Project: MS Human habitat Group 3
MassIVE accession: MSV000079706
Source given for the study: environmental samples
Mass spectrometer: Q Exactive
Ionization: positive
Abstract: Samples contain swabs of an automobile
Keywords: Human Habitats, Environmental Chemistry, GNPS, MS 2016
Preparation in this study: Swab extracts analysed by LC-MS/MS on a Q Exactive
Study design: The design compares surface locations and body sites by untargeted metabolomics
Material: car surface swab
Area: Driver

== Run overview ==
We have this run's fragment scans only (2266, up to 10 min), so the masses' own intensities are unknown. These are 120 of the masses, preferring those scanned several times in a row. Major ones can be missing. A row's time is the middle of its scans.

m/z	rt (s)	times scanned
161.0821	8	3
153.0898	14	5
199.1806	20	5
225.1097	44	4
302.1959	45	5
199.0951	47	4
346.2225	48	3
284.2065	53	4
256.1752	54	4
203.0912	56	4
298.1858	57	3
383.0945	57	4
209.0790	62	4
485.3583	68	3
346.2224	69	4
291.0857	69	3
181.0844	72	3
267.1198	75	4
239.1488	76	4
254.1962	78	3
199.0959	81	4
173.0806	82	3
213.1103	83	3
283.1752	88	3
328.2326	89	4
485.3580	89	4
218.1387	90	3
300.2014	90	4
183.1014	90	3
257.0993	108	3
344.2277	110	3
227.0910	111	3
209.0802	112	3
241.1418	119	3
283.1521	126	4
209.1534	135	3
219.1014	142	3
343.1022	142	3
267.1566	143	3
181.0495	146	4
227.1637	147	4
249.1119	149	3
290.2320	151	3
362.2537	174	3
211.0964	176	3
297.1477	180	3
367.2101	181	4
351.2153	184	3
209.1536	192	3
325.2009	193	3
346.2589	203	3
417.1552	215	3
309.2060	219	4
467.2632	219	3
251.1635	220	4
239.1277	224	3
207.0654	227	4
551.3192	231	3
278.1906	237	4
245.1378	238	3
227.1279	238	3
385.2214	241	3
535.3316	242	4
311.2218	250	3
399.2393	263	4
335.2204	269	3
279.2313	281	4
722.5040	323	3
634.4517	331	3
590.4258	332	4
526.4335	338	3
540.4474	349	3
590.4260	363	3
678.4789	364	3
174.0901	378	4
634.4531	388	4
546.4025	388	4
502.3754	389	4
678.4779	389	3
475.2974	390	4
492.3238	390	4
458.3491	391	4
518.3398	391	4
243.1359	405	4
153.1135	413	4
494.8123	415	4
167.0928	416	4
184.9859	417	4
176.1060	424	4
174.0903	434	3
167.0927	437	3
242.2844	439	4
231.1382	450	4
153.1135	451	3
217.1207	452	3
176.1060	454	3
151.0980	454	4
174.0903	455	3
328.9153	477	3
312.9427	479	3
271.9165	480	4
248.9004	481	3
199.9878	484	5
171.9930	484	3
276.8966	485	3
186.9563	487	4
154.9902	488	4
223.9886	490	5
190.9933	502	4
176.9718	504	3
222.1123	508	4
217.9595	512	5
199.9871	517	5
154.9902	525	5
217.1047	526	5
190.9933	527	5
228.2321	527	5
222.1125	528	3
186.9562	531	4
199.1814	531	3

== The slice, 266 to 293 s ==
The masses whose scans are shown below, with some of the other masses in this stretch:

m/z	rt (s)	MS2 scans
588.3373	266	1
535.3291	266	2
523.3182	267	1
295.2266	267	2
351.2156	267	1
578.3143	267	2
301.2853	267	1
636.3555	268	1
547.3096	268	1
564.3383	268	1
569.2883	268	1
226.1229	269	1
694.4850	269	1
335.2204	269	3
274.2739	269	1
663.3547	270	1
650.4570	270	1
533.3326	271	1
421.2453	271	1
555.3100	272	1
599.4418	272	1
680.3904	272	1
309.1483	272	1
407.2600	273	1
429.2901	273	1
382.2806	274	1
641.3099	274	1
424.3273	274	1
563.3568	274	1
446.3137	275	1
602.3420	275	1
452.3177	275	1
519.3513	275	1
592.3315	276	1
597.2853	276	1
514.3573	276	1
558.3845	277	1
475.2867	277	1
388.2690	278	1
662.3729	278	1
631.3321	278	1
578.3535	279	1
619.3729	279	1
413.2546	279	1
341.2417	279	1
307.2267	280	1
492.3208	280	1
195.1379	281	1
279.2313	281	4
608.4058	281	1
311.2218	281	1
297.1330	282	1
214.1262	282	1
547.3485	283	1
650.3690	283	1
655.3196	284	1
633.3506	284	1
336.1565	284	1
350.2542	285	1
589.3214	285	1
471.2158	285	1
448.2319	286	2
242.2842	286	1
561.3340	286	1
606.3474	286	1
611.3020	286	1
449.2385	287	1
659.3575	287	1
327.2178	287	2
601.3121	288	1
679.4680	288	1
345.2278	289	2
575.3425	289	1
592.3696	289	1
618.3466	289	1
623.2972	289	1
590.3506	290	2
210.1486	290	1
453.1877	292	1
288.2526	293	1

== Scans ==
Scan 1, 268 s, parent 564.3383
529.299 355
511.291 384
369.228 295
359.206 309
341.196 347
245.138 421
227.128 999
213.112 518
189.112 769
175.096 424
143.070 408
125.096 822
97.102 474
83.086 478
The ion is C27H50NO11+. (p = 1.00).
Annotated peaks:
83.086: C6H11+
97.102: C7H13+
143.070: C7H11O3+
175.096: C8H15O4+
189.112: C9H17O4+
213.112: C11H17O4+
227.128: C12H19O4+
245.138: C12H21O5+
341.196: C18H29O6+
359.206: C18H31O7+
369.228: C20H33O6+
511.291: C27H43O9+ (loss of 2 H2O + NH3)
529.299: C27H45O10+ (loss of H2O + NH3)

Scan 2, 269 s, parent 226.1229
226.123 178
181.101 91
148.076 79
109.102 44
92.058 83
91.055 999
The ion is C15H16NO+. (p = 1.00).
Annotated peaks:
91.055: C7H7+
148.076: C9H10NO+ (loss of C6H6)
181.101: C14H13+ (loss of CH3NO)
226.123: precursor

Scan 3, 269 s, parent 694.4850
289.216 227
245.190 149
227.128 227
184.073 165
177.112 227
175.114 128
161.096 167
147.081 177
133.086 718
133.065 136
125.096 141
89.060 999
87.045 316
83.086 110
By mass alone: 89.060 C4H9O2+, 87.045 C4H7O2+, 83.086 C6H11+. Commonly read as 89.060 (polyethylene glycol unit), though other structures fit.

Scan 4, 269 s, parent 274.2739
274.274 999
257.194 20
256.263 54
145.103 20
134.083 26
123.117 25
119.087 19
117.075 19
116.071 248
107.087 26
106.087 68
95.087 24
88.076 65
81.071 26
The ion is C16H36NO2+.

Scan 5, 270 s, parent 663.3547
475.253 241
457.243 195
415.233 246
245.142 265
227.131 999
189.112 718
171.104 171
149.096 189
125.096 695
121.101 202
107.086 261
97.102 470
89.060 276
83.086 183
Likely formula C32H54O14 ([M+H]+, ion C32H55O14+). (p = 0.89).
Annotated peaks:
83.086: C6H11+
89.060: C4H9O2+
97.102: C7H13+
107.086: C8H11+
121.101: C9H13+
149.096: C10H13O+
189.112: C9H17O4+
415.233: C21H35O8+
457.243: C23H37O9+
475.253: C23H39O10+

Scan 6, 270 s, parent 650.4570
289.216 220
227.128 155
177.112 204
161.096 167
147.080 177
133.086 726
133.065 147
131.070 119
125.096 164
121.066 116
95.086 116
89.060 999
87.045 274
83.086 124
By mass alone: 131.070 C6H11O3+, 95.086 C7H11+, 89.060 C4H9O2+, 87.045 C4H7O2+, 83.086 C6H11+. Commonly read as 89.060 (polyethylene glycol unit), though other structures fit.

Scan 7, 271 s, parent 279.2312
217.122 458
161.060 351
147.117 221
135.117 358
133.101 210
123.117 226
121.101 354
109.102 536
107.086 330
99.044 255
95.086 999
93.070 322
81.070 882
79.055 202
C18H30O2, [M+H]+: FA 18:3 or an isomer (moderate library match). The chain is known only by its carbons and double bonds. Class: fatty acid.
Annotated peaks:
79.055: C6H7+
81.070: C6H9+
93.070: C7H9+
95.086: C7H11+
107.086: C8H11+
109.102: C8H13+
121.101: C9H13+
123.117: C9H15+
135.117: C10H15+
147.117: C11H15+

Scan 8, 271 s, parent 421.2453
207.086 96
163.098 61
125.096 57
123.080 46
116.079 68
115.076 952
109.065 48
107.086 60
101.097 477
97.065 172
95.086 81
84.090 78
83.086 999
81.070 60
By mass alone: 115.076 C6H11O2+, 107.086 C8H11+, 101.097 C6H13O+, 97.065 C6H9O+, 95.086 C7H11+, 83.086 C6H11+, 81.070 C6H9+.

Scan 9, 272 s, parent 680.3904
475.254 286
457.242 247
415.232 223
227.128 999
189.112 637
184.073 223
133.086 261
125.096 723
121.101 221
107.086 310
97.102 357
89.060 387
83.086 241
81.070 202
By mass alone: 121.101 C9H13+, 107.086 C8H11+, 97.102 C7H13+, 89.060 C4H9O2+, 83.086 C6H11+, 81.070 C6H9+. Commonly read as 89.060 (polyethylene glycol unit), though other structures fit.

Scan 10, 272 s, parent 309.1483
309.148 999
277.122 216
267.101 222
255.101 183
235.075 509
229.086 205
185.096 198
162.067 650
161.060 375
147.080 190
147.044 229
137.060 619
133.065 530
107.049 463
The ion is C20H21O3+. (p = 0.98).
Annotated peaks:
107.049: C7H7O+
133.065: C9H9O+
137.060: C8H9O2+
147.044: C9H7O2+
147.080: C10H11O+
161.060: C10H9O2+
162.067: C10H10O2+•
185.096: C13H13O+
229.086: C14H13O3+ (loss of C6H8)
235.075: C16H11O2+ (loss of C4H10O)
255.101: C16H15O3+ (loss of C4H6)
267.101: C17H15O3+ (loss of C3H6)
277.122: C19H17O2+ (loss of CH4O)
309.148: precursor

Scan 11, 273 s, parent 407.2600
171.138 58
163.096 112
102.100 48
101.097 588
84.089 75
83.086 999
By mass alone: 101.097 C6H13O+, 83.086 C6H11+.

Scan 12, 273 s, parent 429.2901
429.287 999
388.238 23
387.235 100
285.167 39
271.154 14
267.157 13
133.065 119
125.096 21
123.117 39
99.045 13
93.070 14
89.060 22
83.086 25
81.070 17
By mass alone: 123.117 C9H15+, 99.045 C5H7O2+, 93.070 C7H9+, 89.060 C4H9O2+, 83.086 C6H11+, 81.070 C6H9+. Commonly read as 89.060 (polyethylene glycol unit), though other structures fit.

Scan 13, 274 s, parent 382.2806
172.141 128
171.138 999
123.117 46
Likely formula C18H36O7 ([M+NH4]+, ion C18H40NO7+). (p = 0.83).
Annotated peaks:
123.117: C9H15+
171.138: C10H19O2+
Candidates for C18H36O7 [M+NH4]+, with the chance of each:
CCCCCCCC(=O)OCCOCCOCCOCCOCCO (25%)
something else (75%)

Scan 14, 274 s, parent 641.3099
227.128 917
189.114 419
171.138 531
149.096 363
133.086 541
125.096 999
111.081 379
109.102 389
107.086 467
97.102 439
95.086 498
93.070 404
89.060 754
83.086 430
By mass alone: 149.096 C10H13O+, 111.081 C7H11O+, 109.102 C8H13+, 107.086 C8H11+, 97.102 C7H13+, 95.086 C7H11+, 93.070 C7H9+, 89.060 C4H9O2+, 83.086 C6H11+. Commonly read as 89.060 (polyethylene glycol unit), though other structures fit.

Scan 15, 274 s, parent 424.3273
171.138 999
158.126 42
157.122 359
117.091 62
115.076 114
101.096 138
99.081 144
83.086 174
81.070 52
Likely formula C21H42O7 ([M+NH4]+, ion C21H46NO7+). (p = 0.91).
Annotated peaks:
81.070: C6H9+
83.086: C6H11+
99.081: C6H11O+
101.096: C6H13O+
115.076: C6H11O2+
117.091: C6H13O2+
157.122: C9H17O2+
171.138: C10H19O2+
Candidates for C21H42O7 [M+NH4]+, with the chance of each:
C=CCOCC(C)OCC(C)OCC(C)OCC(C)OCC(C)OCC(C)O (17%)
C=CCOCCCOCCCOCCCOCCCOCCCOCCCO (in silico) (4%)
something else (79%)

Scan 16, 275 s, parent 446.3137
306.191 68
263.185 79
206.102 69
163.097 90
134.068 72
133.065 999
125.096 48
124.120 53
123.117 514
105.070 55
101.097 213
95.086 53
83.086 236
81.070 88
By mass alone: 123.117 C9H15+, 105.070 C8H9+, 101.097 C6H13O+, 95.086 C7H11+, 83.086 C6H11+, 81.070 C6H9+.

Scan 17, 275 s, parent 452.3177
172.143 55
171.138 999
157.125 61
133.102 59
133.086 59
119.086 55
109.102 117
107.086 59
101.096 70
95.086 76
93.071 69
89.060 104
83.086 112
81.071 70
Tentative formulas, best first: C29H42NO3+ 0.33; C26H46NO3S+ 0.12. By mass alone: 119.086 C9H11+, 109.102 C8H13+, 107.086 C8H11+, 101.096 C6H13O+, 95.086 C7H11+, 93.071 C7H9+, 89.060 C4H9O2+, 83.086 C6H11+, 81.071 C6H9+.

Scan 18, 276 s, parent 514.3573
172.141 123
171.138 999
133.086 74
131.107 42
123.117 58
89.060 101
Tentative formulas, best first: C24H52NO10+ 0.18. By mass alone: 123.117 C9H15+, 89.060 C4H9O2+.

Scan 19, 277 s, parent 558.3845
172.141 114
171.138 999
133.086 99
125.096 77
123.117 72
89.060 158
Tentatively CCCCCCCC(=O)OCCOCCOCCOCCOCCOCCOCCOCCOCCO (C26H52O11, [M+NH4]+). (p = 0.61).
Annotated peaks:
89.060: C4H9O2+
123.117: C9H15+
171.138: C10H19O2+
Candidates for C26H52O11 [M+NH4]+, with the chance of each:
CCCCCCCC(=O)OCCOCCOCCOCCOCCOCCOCCOCCOCCO (61%)
CCCCC(CC)C(=O)OCCOCCOCCOCCOCCOCCOCCOCCOCCO (4%)
something else (35%)

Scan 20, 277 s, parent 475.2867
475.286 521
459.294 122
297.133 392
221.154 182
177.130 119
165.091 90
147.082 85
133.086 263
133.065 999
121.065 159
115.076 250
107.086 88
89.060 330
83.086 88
Likely formula C22H44O9 ([M+Na]+, ion C22H44NaO9+). This ion alone may not settle the call. (p = 0.83).
Annotated peaks:
83.086: C6H11+
89.060: C4H9O2+
107.086: C8H11+
115.076: C6H11O2+
121.065: C8H9O+
133.065: C9H9O+
165.091: C10H13O2+
221.154: C14H21O2+
475.286: precursor

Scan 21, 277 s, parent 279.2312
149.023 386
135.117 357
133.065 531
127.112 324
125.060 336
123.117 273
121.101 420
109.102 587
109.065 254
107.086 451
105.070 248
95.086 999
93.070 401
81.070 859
Tentative: FA 18:3 (C18H30O2, [M+H]+). The chain is known only by its carbons and double bonds.
Annotated peaks:
81.070: C6H9+
93.070: C7H9+
95.086: C7H11+
105.070: C8H9+
107.086: C8H11+
109.065: C7H9O+
109.102: C8H13+
121.101: C9H13+
123.117: C9H15+
135.117: C10H15+

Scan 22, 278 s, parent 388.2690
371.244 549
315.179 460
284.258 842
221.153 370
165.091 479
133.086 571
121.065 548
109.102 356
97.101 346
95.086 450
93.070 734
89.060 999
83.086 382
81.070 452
The ion is C20H38NO6+. (p = 0.99).
Annotated peaks:
81.070: C6H9+
83.086: C6H11+
89.060: C4H9O2+
93.070: C7H9+
95.086: C7H11+
97.101: C7H13+
109.102: C8H13+
121.065: C8H9O+
165.091: C10H13O2+
284.258: C17H34NO2+
315.179: C16H27O6+ (loss of C4H11N)
371.244: C20H35O6+ (loss of NH3)

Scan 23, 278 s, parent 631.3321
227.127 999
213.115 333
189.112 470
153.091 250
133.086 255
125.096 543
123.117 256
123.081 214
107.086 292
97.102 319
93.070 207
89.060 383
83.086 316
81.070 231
By mass alone: 123.117 C9H15+, 107.086 C8H11+, 97.102 C7H13+, 93.070 C7H9+, 89.060 C4H9O2+, 83.086 C6H11+, 81.070 C6H9+. Commonly read as 89.060 (polyethylene glycol unit), though other structures fit.

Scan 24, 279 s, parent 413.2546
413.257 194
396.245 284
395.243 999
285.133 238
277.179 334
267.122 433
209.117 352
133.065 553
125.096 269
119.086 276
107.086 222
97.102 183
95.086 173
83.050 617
Likely formula C22H36O7 ([M+H]+, ion C22H37O7+). (p = 0.95).
Annotated peaks:
83.050: C5H7O+
95.086: C7H11+
97.102: C7H13+
107.086: C8H11+
119.086: C9H11+
133.065: C9H9O+
209.117: C12H17O3+
267.122: C14H19O5+
277.179: C17H25O3+
285.133: C14H21O6+
395.243: C22H35O6+ (loss of H2O)
413.257: precursor

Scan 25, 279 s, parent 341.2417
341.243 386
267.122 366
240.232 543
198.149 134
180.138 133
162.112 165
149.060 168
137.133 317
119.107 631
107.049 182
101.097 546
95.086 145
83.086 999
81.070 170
By mass alone: 137.133 C10H17+, 119.107 C6H15O2+, 107.049 C7H7O+, 101.097 C6H13O+, 95.086 C7H11+, 83.086 C6H11+, 81.070 C6H9+.

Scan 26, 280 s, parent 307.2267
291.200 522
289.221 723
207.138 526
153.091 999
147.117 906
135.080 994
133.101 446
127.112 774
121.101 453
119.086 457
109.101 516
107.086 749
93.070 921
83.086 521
Likely formula C19H30O3 ([M+H]+, ion C19H31O3+). (p = 0.80).
Annotated peaks:
83.086: C6H11+
93.070: C7H9+
107.086: C8H11+
109.101: C8H13+
119.086: C9H11+
121.101: C9H13+
127.112: C8H15O+
147.117: C11H15+
153.091: C9H13O2+
207.138: C13H19O2+

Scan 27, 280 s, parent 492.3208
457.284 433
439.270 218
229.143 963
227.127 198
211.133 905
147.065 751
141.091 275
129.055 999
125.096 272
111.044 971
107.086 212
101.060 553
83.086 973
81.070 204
Losses from the precursor: H2O + NH3 to 457.284. By mass alone: 129.055 C6H9O3+, 111.044 C6H7O2+, 107.086 C8H11+, 101.060 C5H9O2+, 83.086 C6H11+, 81.070 C6H9+.

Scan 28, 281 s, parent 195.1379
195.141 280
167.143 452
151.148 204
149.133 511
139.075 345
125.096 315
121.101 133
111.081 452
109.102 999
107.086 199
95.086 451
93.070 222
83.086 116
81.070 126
Likely formula C12H18O2 ([M+H]+, ion C12H19O2+). (p = 0.88).
Annotated peaks:
81.070: C6H9+
83.086: C6H11+
93.070: C7H9+
95.086: C7H11+
107.086: C8H11+ (loss of C4H8O2)
109.102: C8H13+ (loss of C4H6O2)
111.081: C7H11O+ (loss of C5H8O)
121.101: C9H13+ (loss of C3H6O2)
139.075: C8H11O2+ (loss of C4H8)
149.133: C11H17+ (loss of CH2O2)
151.148: C11H19+ (loss of CO2)
167.143: C11H19O+ (loss of CO)

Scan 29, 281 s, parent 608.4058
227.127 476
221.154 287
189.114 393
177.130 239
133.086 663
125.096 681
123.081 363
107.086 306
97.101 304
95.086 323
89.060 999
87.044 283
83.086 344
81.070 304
By mass alone: 107.086 C8H11+, 97.101 C7H13+, 95.086 C7H11+, 89.060 C4H9O2+, 87.044 C4H7O2+, 83.086 C6H11+, 81.070 C6H9+. Commonly read as 89.060 (polyethylene glycol unit), though other structures fit.

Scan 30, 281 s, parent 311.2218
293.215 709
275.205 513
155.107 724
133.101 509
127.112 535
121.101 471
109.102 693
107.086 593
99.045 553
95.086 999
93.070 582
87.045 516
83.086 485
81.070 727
The ion is C18H31O4+. (p = 0.99).
Annotated peaks:
81.070: C6H9+
83.086: C6H11+
87.045: C4H7O2+
93.070: C7H9+
95.086: C7H11+
99.045: C5H7O2+
107.086: C8H11+
109.102: C8H13+
121.101: C9H13+
127.112: C8H15O+
155.107: C9H15O2+

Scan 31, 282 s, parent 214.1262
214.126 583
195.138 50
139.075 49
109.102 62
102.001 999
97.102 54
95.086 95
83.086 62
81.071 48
[M+H]+ of C11H19NOS, probably Octhilinone, CCCCCCCCn1sccc1=O. (p = 0.89).
Annotated peaks:
81.071: C6H9+
83.086: C6H11+
95.086: C7H11+
97.102: C7H13+
102.001: C3H4NOS+
109.102: C8H13+
214.126: precursor
Candidates for C11H19NOS [M+H]+, with the chance of each:
Octhilinone, CCCCCCCCn1sccc1=O (89%)
something else (11%)

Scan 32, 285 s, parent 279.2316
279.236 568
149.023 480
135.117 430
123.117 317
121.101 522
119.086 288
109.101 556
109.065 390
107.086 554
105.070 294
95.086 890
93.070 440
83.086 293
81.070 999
Tentative: FA 18:3 (C18H30O2, [M+H]+). Double-bond position and branching are not determined. (fatty acid).
Annotated peaks:
81.070: C6H9+
83.086: C6H11+
93.070: C7H9+
95.086: C7H11+
105.070: C8H9+
107.086: C8H11+
109.065: C7H9O+
109.101: C8H13+
119.086: C9H11+
121.101: C9H13+
123.117: C9H15+
135.117: C10H15+

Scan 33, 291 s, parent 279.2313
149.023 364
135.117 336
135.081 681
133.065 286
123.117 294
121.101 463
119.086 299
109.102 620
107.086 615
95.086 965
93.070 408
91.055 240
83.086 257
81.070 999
[M+H]+ of FA 18:3, C18H30O2; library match, given at the level the spectrum supports. Compound class: fatty acid.
Annotated peaks:
81.070: C6H9+
83.086: C6H11+
91.055: C7H7+
93.070: C7H9+
95.086: C7H11+
107.086: C8H11+
109.102: C8H13+
119.086: C9H11+
121.101: C9H13+
123.117: C9H15+
135.117: C10H15+

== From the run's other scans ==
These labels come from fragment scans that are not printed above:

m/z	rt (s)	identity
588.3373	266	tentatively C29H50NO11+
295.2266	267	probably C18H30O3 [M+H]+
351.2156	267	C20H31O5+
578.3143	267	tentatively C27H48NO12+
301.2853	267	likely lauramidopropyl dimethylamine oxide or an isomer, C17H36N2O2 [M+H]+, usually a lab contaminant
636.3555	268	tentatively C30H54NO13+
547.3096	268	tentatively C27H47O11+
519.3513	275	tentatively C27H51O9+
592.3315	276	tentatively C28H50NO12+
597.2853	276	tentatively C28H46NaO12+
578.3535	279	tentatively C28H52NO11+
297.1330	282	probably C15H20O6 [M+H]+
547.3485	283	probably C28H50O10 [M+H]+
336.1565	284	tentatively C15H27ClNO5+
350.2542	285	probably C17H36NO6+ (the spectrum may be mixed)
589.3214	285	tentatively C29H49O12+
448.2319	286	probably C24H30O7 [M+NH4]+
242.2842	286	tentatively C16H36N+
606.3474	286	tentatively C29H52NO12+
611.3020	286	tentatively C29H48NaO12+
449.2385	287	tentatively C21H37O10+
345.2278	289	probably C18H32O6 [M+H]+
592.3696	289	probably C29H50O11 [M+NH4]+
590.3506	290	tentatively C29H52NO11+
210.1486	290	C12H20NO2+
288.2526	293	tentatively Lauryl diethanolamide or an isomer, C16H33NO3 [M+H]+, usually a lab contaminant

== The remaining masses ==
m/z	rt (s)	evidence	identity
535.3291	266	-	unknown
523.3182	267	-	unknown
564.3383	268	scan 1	C27H50NO11+
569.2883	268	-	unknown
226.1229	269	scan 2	C15H16NO+
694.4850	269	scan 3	unknown
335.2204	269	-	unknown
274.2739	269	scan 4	probably C16H36NO2+
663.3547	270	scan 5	probably C32H54O14 [M+H]+
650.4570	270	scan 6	unknown
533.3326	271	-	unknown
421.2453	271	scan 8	unknown
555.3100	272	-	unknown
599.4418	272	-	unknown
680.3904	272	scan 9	unknown
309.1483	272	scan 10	C20H21O3+
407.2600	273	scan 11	unknown
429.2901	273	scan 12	unknown
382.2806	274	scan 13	probably C18H36O7 [M+NH4]+
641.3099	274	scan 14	unknown
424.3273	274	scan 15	probably C21H42O7 [M+NH4]+
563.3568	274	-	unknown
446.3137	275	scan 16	unknown
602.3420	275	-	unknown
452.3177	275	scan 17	unknown
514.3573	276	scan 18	unknown
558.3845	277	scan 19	tentatively CCCCCCCC(=O)OCCOCCOCCOCCOCCOCCOCCOCCOCCO, C26H52O11 [M+NH4]+, usually a lab contaminant
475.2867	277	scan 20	probably C22H44O9 [M+Na]+
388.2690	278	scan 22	C20H38NO6+
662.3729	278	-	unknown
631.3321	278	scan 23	unknown
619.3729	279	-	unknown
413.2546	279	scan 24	probably C22H36O7 [M+H]+
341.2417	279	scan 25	unknown
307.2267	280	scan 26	probably C19H30O3 [M+H]+
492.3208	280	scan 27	unknown
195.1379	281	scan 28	probably C12H18O2 [M+H]+
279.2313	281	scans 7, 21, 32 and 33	putatively FA 18:3, C18H30O2 [M+H]+
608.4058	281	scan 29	unknown
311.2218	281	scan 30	C18H31O4+
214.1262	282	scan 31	likely Octhilinone, C11H19NOS [M+H]+, usually a lab contaminant
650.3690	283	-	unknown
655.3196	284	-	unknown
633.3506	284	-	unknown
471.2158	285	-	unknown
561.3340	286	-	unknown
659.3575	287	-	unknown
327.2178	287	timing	probably [M+H-H2O]+ of the molecule that gives 345.2278 (C18H32O6)
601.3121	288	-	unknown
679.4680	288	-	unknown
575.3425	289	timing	probably [M+H]+ of the molecule that gives 592.3696 (C29H50O11)
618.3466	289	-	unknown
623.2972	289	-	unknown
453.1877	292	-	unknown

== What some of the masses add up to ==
- At 289 s, 2 masses probably come from one molecule, C18H32O6: 345.2278 [M+H]+ and 327.2178 [M+H-H2O]+.
- At 289 s, 2 masses probably come from one molecule, C29H50O11: 592.3696 [M+NH4]+ and 575.3425 [M+H]+.